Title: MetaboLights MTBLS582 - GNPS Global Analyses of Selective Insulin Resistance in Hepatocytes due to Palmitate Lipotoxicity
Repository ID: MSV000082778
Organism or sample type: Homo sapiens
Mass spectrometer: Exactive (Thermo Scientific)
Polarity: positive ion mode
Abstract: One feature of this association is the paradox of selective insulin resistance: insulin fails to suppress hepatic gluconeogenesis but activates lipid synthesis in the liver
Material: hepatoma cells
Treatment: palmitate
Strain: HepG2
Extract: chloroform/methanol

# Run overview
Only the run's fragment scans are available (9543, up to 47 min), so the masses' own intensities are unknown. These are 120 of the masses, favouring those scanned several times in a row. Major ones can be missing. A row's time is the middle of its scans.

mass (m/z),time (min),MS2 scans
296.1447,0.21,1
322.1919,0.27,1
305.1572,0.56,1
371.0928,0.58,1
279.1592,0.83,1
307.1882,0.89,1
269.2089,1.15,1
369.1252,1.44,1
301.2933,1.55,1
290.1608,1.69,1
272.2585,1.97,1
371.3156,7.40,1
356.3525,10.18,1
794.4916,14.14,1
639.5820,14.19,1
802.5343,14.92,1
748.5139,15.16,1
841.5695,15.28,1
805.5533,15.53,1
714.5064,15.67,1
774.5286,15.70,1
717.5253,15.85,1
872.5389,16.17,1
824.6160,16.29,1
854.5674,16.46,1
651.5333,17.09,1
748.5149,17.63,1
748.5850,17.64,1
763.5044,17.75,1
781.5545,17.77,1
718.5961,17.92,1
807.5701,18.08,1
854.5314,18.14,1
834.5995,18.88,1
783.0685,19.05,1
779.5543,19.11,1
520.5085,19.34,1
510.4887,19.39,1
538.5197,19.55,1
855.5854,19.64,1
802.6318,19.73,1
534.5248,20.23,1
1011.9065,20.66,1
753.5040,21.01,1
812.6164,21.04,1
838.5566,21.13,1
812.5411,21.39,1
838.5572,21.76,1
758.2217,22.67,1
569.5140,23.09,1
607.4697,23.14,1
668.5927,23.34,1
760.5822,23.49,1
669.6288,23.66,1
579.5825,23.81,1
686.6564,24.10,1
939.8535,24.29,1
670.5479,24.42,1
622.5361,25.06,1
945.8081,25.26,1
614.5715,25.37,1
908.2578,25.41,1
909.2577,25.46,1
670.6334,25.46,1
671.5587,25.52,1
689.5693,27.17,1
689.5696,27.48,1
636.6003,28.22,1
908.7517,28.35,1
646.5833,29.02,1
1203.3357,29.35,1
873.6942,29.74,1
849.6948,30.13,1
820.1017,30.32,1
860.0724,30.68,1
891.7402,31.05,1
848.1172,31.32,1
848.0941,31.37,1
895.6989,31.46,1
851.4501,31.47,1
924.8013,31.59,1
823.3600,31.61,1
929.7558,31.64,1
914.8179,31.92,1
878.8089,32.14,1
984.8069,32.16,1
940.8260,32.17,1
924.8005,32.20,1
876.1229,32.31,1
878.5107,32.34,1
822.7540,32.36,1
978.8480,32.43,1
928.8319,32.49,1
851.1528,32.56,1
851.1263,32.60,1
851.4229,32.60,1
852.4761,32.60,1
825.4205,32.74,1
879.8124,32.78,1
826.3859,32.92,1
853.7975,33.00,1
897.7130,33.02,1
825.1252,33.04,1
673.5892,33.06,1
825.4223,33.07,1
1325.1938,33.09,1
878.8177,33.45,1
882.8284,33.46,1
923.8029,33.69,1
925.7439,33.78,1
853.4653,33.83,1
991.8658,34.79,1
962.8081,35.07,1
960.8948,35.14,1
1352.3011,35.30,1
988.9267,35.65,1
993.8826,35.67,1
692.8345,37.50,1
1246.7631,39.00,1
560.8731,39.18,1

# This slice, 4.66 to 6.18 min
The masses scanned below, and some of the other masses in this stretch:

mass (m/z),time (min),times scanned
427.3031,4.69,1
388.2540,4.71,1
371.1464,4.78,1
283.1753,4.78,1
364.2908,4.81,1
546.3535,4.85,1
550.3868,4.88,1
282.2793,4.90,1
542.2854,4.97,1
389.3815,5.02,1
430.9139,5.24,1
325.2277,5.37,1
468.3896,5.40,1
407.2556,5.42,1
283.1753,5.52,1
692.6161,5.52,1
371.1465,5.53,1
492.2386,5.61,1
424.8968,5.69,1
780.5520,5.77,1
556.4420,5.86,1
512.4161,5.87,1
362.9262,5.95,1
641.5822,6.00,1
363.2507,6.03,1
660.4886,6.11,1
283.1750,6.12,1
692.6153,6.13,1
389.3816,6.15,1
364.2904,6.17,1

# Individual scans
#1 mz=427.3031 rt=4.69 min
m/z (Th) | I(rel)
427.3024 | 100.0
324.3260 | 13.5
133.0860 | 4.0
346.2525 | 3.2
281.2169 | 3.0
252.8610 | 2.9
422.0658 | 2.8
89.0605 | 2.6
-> Best ion formula, uncertain: C22H44NaO6+.

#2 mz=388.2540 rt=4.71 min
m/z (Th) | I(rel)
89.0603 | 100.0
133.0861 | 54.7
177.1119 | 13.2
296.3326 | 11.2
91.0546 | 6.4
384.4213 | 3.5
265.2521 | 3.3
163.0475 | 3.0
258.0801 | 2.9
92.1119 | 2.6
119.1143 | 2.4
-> Likely Octaethylene glycol, OCCOCCOCCOCCOCCOCCOCCOCCO (C16H34O9, [M+NH4]+). Likely class: Organooxygen compounds.
Peak assignments:
  m/z 89.0603 C4H9O2+ (piece *CCOCCO)
  m/z 91.0546 C7H7+
  m/z 133.0861 C6H13O3+ (piece *CCOCCOCCO)
Candidates for C16H34O9 [M+NH4]+, with the chance of each:
  Octaethylene glycol, OCCOCCOCCOCCOCCOCCOCCOCCO 0.89
  none of these 0.11

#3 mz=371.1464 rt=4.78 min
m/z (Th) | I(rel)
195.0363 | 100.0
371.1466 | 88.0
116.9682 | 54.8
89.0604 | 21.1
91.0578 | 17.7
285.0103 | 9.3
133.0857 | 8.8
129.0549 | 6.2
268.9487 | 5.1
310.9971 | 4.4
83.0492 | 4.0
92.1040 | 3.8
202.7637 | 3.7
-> Small ions: 129.0549 C6H9O3+, 89.0604 C4H9O2+.

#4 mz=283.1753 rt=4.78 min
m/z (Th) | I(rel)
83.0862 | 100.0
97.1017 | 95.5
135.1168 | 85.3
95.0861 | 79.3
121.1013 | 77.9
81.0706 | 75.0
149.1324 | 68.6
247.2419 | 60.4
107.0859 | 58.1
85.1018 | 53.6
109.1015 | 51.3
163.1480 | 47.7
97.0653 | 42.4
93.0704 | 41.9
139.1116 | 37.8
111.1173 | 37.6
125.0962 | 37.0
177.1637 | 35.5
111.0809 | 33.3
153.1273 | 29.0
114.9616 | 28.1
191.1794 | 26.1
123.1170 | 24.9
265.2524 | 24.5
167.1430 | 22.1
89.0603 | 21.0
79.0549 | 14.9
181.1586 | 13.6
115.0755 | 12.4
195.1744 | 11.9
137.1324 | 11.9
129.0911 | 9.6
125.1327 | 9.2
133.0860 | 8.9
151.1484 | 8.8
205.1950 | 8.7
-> Likely Hexaethylene glycol, OCCOCCOCCOCCOCCOCCO (C12H26O7, [M+H]+).
Peak assignments:
  m/z 79.0549 C6H7+
  m/z 81.0706 C6H9+
  m/z 83.0862 C6H11+
  m/z 85.1018 C6H13+ (loss of C6H14O7)
  m/z 89.0603 C4H9O2+ (piece *CCOCCO)
  m/z 93.0704 C7H9+
  m/z 95.0861 C7H11+
  m/z 97.0653 C6H9O+
  m/z 97.1017 C7H13+
  m/z 107.0859 C8H11+
  m/z 109.1015 C8H13+
  m/z 111.0809 C7H11O+
  m/z 111.1173 C8H15+
  m/z 115.0755 C6H11O2+
  m/z 121.1013 C9H13+
  m/z 123.1170 C9H15+
  m/z 125.0962 C8H13O+
  m/z 125.1327 C9H17+
  m/z 129.0911 C7H13O2+
  m/z 133.0860 C6H13O3+ (piece *CCOCCOCCO)
  m/z 135.1168 C10H15+
  m/z 137.1324 C10H17+
  m/z 139.1116 C9H15O+
  m/z 149.1324 C11H17+
  m/z 151.1484 C11H19+
  m/z 153.1273 C10H17O+
  m/z 167.1430 C11H19O+
Candidates for C12H26O7 [M+H]+, with the chance of each:
  Hexaethylene glycol, OCCOCCOCCOCCOCCOCCO 0.84
  none of these 0.16

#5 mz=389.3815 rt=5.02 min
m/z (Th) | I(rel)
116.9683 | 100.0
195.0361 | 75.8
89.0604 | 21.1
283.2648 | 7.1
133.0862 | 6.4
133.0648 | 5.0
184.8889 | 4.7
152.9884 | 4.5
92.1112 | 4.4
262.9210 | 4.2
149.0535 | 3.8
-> Small ions: 133.0862 C6H13O3+, 89.0604 C4H9O2+.

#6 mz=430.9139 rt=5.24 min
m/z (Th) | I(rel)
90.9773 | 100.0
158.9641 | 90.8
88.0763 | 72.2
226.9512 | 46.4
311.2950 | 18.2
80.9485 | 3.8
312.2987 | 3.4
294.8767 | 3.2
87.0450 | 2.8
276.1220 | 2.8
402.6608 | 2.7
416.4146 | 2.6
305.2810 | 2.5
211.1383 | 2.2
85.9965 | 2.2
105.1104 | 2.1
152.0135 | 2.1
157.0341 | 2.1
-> Likely salt cluster ion.

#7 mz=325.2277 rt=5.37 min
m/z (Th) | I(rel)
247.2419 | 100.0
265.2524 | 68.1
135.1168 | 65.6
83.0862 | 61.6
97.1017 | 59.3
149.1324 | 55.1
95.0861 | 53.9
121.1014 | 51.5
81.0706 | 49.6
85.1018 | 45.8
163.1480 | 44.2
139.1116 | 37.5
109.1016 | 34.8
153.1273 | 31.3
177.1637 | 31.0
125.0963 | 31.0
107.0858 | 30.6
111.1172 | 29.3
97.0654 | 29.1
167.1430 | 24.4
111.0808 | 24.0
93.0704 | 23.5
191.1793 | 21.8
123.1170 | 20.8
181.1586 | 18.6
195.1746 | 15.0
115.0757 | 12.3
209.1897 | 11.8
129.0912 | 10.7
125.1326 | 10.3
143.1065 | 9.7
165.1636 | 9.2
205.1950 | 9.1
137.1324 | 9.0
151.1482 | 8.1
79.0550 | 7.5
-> Composition C21H29N2O+; not identified further.
Peak assignments:
  m/z 79.0550 C6H7+
  m/z 81.0706 C6H9+
  m/z 83.0862 C6H11+
  m/z 85.1018 C6H13+
  m/z 93.0704 C7H9+
  m/z 95.0861 C7H11+
  m/z 97.0654 C6H9O+
  m/z 97.1017 C7H13+
  m/z 107.0858 C8H11+
  m/z 109.1016 C8H13+
  m/z 111.0808 C7H11O+
  m/z 111.1172 C8H15+
  m/z 121.1014 C9H13+
  m/z 123.1170 C9H15+
  m/z 125.0963 C8H13O+
  m/z 125.1326 C9H17+
  m/z 135.1168 C10H15+ (loss of C11H14N2O)
  m/z 137.1324 C10H17+ (loss of C11H12N2O)
  m/z 139.1116 C9H15O+ (loss of C12H14N2)
  m/z 149.1324 C11H17+ (loss of C10H12N2O)
  m/z 151.1482 C11H19+ (loss of C10H10N2O)
  m/z 153.1273 C10H17O+ (loss of C11H12N2)
  m/z 163.1480 C12H19+ (loss of C9H10N2O)
  m/z 165.1636 C12H21+ (loss of C9H8N2O)
  m/z 167.1430 C11H19O+ (loss of C10H10N2)
  m/z 177.1637 C13H21+ (loss of C8H8N2O)
  m/z 181.1586 C12H21O+ (loss of C9H8N2)
  m/z 191.1793 C14H23+ (loss of C7H6N2O)
  m/z 195.1746 C13H23O+ (loss of C8H6N2)
  m/z 205.1950 C15H25+ (loss of C6H4N2O)

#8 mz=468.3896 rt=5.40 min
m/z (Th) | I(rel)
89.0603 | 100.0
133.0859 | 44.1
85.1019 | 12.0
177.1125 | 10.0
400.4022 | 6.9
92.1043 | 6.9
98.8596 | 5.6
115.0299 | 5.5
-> Likely formula C24H50O7 ([M+NH4]+, ion C24H54NO7+). Likely class: Organooxygen compounds.
Peak assignments:
  m/z 85.1019 C6H13+
Candidates for C24H50O7 [M+NH4]+, with the chance of each:
  Hexaethylene glycol monododecyl ether, CCCCCCCCCCCCOCCOCCOCCOCCOCCOCCO 0.15
  CCCCCCCCCCC(C)OCCOCCOCCOCCOCCOCCO (in silico) 0.05
  CCCCCCCC(CCCC)OCCOCCOCCOCCOCCOCCO 0.04
  none of these 0.76

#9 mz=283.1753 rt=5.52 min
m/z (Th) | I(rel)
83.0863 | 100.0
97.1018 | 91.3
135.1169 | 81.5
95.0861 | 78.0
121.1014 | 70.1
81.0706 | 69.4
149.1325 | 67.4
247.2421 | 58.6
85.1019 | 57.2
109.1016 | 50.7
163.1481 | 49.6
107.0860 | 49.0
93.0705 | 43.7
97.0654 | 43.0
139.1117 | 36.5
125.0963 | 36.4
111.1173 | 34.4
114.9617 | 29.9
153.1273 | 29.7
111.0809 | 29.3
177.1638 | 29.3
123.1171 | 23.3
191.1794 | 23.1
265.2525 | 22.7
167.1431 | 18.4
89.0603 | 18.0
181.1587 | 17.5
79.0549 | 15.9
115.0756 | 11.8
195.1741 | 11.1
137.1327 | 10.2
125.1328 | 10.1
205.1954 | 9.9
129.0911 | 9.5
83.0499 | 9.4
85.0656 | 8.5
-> Likely Hexaethylene glycol, OCCOCCOCCOCCOCCOCCO (C12H26O7, [M+H]+).
Peak assignments:
  m/z 79.0549 C6H7+
  m/z 81.0706 C6H9+
  m/z 83.0499 C5H7O+
  m/z 83.0863 C6H11+
  m/z 85.0656 C5H9O+
  m/z 85.1019 C6H13+ (loss of C6H14O7)
  m/z 89.0603 C4H9O2+ (piece *CCOCCO)
  m/z 93.0705 C7H9+
  m/z 95.0861 C7H11+
  m/z 97.0654 C6H9O+
  m/z 97.1018 C7H13+
  m/z 107.0860 C8H11+
  m/z 109.1016 C8H13+
  m/z 111.0809 C7H11O+
  m/z 111.1173 C8H15+
  m/z 115.0756 C6H11O2+
  m/z 121.1014 C9H13+
  m/z 123.1171 C9H15+
  m/z 125.0963 C8H13O+
  m/z 125.1328 C9H17+
  m/z 129.0911 C7H13O2+
  m/z 135.1169 C10H15+
  m/z 137.1327 C10H17+
  m/z 139.1117 C9H15O+
  m/z 149.1325 C11H17+
  m/z 153.1273 C10H17O+
  m/z 167.1431 C11H19O+
Candidates for C12H26O7 [M+H]+, with the chance of each:
  Hexaethylene glycol, OCCOCCOCCOCCOCCOCCO 0.84
  none of these 0.16

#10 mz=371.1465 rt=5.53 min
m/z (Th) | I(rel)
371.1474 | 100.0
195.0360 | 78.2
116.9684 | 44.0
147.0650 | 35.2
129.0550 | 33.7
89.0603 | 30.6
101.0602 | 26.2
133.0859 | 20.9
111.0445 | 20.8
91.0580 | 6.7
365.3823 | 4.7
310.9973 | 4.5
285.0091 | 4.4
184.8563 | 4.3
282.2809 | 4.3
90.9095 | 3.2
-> Likely metal adduct ion.

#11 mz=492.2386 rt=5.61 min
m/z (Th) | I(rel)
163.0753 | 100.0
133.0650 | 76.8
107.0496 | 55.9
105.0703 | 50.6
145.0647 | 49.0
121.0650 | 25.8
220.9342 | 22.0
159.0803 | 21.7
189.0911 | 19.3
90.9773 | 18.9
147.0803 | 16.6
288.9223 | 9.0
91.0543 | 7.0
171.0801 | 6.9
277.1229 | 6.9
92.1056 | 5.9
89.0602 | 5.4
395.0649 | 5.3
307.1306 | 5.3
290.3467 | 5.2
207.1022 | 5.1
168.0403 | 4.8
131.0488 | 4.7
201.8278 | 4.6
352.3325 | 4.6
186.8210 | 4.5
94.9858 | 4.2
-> Likely formula C29H30O6 ([M+NH4]+, ion C29H34NO6+). Likely class: Benzene and substituted derivatives.
Peak assignments:
  m/z 91.0543 C7H7+
  m/z 105.0703 C8H9+
  m/z 107.0496 C7H7O+
  m/z 121.0650 C8H9O+
  m/z 131.0488 C9H7O+
  m/z 133.0650 C9H9O+
  m/z 145.0647 C10H9O+
  m/z 147.0803 C10H11O+
  m/z 159.0803 C11H11O+
  m/z 163.0753 C10H11O2+
  m/z 189.0911 C12H13O2+
  m/z 207.1022 C12H15O3+
  m/z 277.1229 C19H17O2+
Candidates for C29H30O6 [M+NH4]+, with the chance of each:
  c1ccc(OCC2CO2)c(Cc2cccc(Cc3ccccc3OCC3CO3)c2OCC2CO2)c1 0.09
  CC(c1ccc(OCC2CO2)cc1)(c1ccc(OCC2CO2)cc1)c1ccc(OCC2CO2)cc1 0.06
  c1cc(OCC2CO2)ccc1Cc1ccc(Cc2ccc(OCC3CO3)cc2)c(OCC2CO2)c1 0.04
  none of these 0.81

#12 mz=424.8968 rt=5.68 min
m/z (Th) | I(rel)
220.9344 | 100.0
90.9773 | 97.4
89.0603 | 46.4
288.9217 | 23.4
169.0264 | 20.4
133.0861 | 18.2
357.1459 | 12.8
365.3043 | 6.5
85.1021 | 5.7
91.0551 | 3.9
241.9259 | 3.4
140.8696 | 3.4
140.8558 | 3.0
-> Small ions: 133.0861 C6H13O3+, 89.0603 C4H9O2+, 85.1021 C6H13+.

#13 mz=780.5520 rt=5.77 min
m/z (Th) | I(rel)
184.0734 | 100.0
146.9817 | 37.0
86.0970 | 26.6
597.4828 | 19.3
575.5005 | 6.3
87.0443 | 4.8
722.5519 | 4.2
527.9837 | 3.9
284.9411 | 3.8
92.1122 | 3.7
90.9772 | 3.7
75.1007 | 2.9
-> Composition C42H80NNaO8P+; not identified further. Likely class: Glycerophospholipids.
Peak assignments:
  m/z 86.0970 C5H12N+
  m/z 87.0443 C4H7O2+
  m/z 146.9817 C2H5NaO4P+
  m/z 722.5519 C42H77NO6P+

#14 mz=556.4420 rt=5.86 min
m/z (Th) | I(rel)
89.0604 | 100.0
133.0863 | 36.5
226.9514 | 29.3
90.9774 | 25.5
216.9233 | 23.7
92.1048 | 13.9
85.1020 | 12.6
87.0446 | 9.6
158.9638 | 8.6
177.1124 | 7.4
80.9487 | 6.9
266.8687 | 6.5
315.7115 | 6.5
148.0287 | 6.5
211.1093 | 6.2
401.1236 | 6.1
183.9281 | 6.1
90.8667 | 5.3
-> [M+NH4]+ of C28H58O9; probably Octaethylene glycol monododecyl ether, CCCCCCCCCCCCOCCOCCOCCOCCOCCOCCOCCOCCO or a near isomer. Likely class: Organooxygen compounds.
Peak assignments:
  m/z 85.1020 C6H13+
  m/z 87.0446 C4H7O2+
  m/z 89.0604 C4H9O2+
  m/z 133.0863 C6H13O3+
  m/z 177.1124 C8H17O4+

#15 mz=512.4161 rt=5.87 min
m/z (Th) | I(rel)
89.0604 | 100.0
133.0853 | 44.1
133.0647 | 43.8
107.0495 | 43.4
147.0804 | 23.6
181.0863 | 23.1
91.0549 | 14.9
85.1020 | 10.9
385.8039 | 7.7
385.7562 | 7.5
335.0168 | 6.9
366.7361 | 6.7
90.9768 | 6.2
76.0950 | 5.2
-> Best ion formula, uncertain: C26H58NO8+. This spectrum alone may not be enough to confirm it.
Peak assignments:
  m/z 85.1020 C6H13+
  m/z 89.0604 C4H9O2+
  m/z 91.0549 C7H7+
  m/z 107.0495 C7H7O+
  m/z 133.0647 C9H9O+
  m/z 147.0804 C10H11O+
  m/z 181.0863 C10H13O3+
Candidates for C26H54O8 [M+NH4]+, with the chance of each:
  Dodecylheptaglycol, CCCCCCCCCCCCOCCOCCOCCOCCOCCOCCOCCO 0.45
  none of these 0.55

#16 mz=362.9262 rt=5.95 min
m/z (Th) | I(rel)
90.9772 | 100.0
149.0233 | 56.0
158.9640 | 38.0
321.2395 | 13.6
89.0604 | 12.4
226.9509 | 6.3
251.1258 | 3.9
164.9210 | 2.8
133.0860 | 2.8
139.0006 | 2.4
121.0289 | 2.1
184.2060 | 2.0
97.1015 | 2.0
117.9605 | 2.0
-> Likely salt cluster ion.

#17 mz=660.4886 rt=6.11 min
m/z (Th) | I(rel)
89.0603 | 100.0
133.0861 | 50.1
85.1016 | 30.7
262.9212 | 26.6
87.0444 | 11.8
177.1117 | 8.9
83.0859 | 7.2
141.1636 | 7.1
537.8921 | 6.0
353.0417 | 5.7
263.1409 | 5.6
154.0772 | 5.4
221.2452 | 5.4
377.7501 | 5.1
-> Likely formula C32H66O12 ([M+NH4]+, ion C32H70NO12+). Likely class: Organooxygen compounds.
Peak assignments:
  m/z 83.0859 C6H11+
  m/z 85.1016 C6H13+
  m/z 87.0444 C4H7O2+
  m/z 89.0603 C4H9O2+
  m/z 133.0861 C6H13O3+
  m/z 141.1636 C10H21+
Candidates for C32H66O12 [M+NH4]+, with the chance of each:
  CCCCCCCCCCOCCOCCOCCOCCOCCOCCOCCOCCOCCOCCOCCO 0.47
  none of these 0.53

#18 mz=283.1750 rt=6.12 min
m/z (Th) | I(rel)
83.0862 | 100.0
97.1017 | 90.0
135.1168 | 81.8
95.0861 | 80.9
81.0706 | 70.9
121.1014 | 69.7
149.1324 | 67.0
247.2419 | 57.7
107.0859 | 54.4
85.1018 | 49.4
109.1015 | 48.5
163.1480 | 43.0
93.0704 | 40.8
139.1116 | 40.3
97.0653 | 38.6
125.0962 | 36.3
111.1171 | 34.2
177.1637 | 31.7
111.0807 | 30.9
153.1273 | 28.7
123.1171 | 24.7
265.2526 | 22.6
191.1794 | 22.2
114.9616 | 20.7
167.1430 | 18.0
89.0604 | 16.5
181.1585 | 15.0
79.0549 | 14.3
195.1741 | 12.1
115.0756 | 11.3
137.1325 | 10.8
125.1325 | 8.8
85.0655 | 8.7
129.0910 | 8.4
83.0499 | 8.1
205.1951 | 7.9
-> Likely Hexaethylene glycol, OCCOCCOCCOCCOCCOCCO (C12H26O7, [M+H]+).
Peak assignments:
  m/z 79.0549 C6H7+
  m/z 81.0706 C6H9+
  m/z 83.0499 C5H7O+
  m/z 83.0862 C6H11+
  m/z 85.0655 C5H9O+
  m/z 85.1018 C6H13+ (loss of C6H14O7)
  m/z 89.0604 C4H9O2+ (piece *CCOCCO)
  m/z 93.0704 C7H9+
  m/z 95.0861 C7H11+
  m/z 97.0653 C6H9O+
  m/z 97.1017 C7H13+
  m/z 107.0859 C8H11+
  m/z 109.1015 C8H13+
  m/z 111.0807 C7H11O+
  m/z 111.1171 C8H15+
  m/z 115.0756 C6H11O2+
  m/z 121.1014 C9H13+
  m/z 123.1171 C9H15+
  m/z 125.0962 C8H13O+
  m/z 125.1325 C9H17+
  m/z 129.0910 C7H13O2+
  m/z 135.1168 C10H15+
  m/z 137.1325 C10H17+
  m/z 139.1116 C9H15O+
  m/z 149.1324 C11H17+
  m/z 153.1273 C10H17O+
  m/z 167.1430 C11H19O+
Candidates for C12H26O7 [M+H]+, with the chance of each:
  Hexaethylene glycol, OCCOCCOCCOCCOCCOCCO 0.84
  none of these 0.16

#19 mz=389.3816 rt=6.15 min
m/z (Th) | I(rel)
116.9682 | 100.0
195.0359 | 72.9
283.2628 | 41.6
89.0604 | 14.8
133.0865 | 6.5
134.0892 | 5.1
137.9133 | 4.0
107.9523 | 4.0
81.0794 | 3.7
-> Small ions: 133.0865 C6H13O3+, 89.0604 C4H9O2+.

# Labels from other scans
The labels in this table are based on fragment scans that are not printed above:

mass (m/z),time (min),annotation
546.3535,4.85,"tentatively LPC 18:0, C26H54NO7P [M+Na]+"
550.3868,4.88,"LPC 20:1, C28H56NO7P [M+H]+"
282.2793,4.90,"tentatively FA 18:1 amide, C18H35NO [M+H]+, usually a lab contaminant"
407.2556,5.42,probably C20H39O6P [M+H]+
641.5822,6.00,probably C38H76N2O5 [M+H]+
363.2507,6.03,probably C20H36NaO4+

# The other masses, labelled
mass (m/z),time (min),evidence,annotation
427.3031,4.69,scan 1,tentatively C22H44NaO6+
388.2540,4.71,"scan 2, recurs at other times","likely Octaethylene glycol, C16H34O9 [M+NH4]+, usually a lab contaminant (perhaps background, or a peak's tail)"
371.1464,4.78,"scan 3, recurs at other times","no label (perhaps background, or a peak's tail)"
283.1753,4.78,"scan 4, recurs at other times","likely Hexaethylene glycol, C12H26O7 [M+H]+, usually a lab contaminant (perhaps background, or a peak's tail)"
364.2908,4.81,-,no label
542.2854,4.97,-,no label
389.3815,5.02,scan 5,no label
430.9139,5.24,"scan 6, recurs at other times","probably a salt cluster ion (perhaps background, or a peak's tail)"
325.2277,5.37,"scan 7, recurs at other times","C21H29N2O+ (perhaps background, or a peak's tail)"
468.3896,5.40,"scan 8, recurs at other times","probably C24H50O7 [M+NH4]+ (perhaps background, or a peak's tail)"
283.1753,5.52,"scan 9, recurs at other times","likely Hexaethylene glycol, C12H26O7 [M+H]+, usually a lab contaminant (perhaps background, or a peak's tail)"
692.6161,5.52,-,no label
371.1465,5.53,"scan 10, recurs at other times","probably a metal adduct ion (perhaps background, or a peak's tail)"
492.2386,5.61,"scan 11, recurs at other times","probably C29H30O6 [M+NH4]+ (perhaps background, or a peak's tail)"
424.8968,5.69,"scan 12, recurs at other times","no label (perhaps background, or a peak's tail)"
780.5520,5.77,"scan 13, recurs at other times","C42H80NNaO8P+ (perhaps background, or a peak's tail)"
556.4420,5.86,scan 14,"likely Octaethylene glycol monododecyl ether or an isomer, C28H58O9 [M+NH4]+, usually a lab contaminant"
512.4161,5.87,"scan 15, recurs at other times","tentatively C26H58NO8+ (perhaps background, or a peak's tail)"
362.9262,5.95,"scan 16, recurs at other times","probably a salt cluster ion (perhaps background, or a peak's tail)"
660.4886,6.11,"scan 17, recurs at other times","probably C32H66O12 [M+NH4]+ (perhaps background, or a peak's tail)"
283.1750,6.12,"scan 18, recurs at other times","likely Hexaethylene glycol, C12H26O7 [M+H]+, usually a lab contaminant (perhaps background, or a peak's tail)"
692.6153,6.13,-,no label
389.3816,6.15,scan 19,no label
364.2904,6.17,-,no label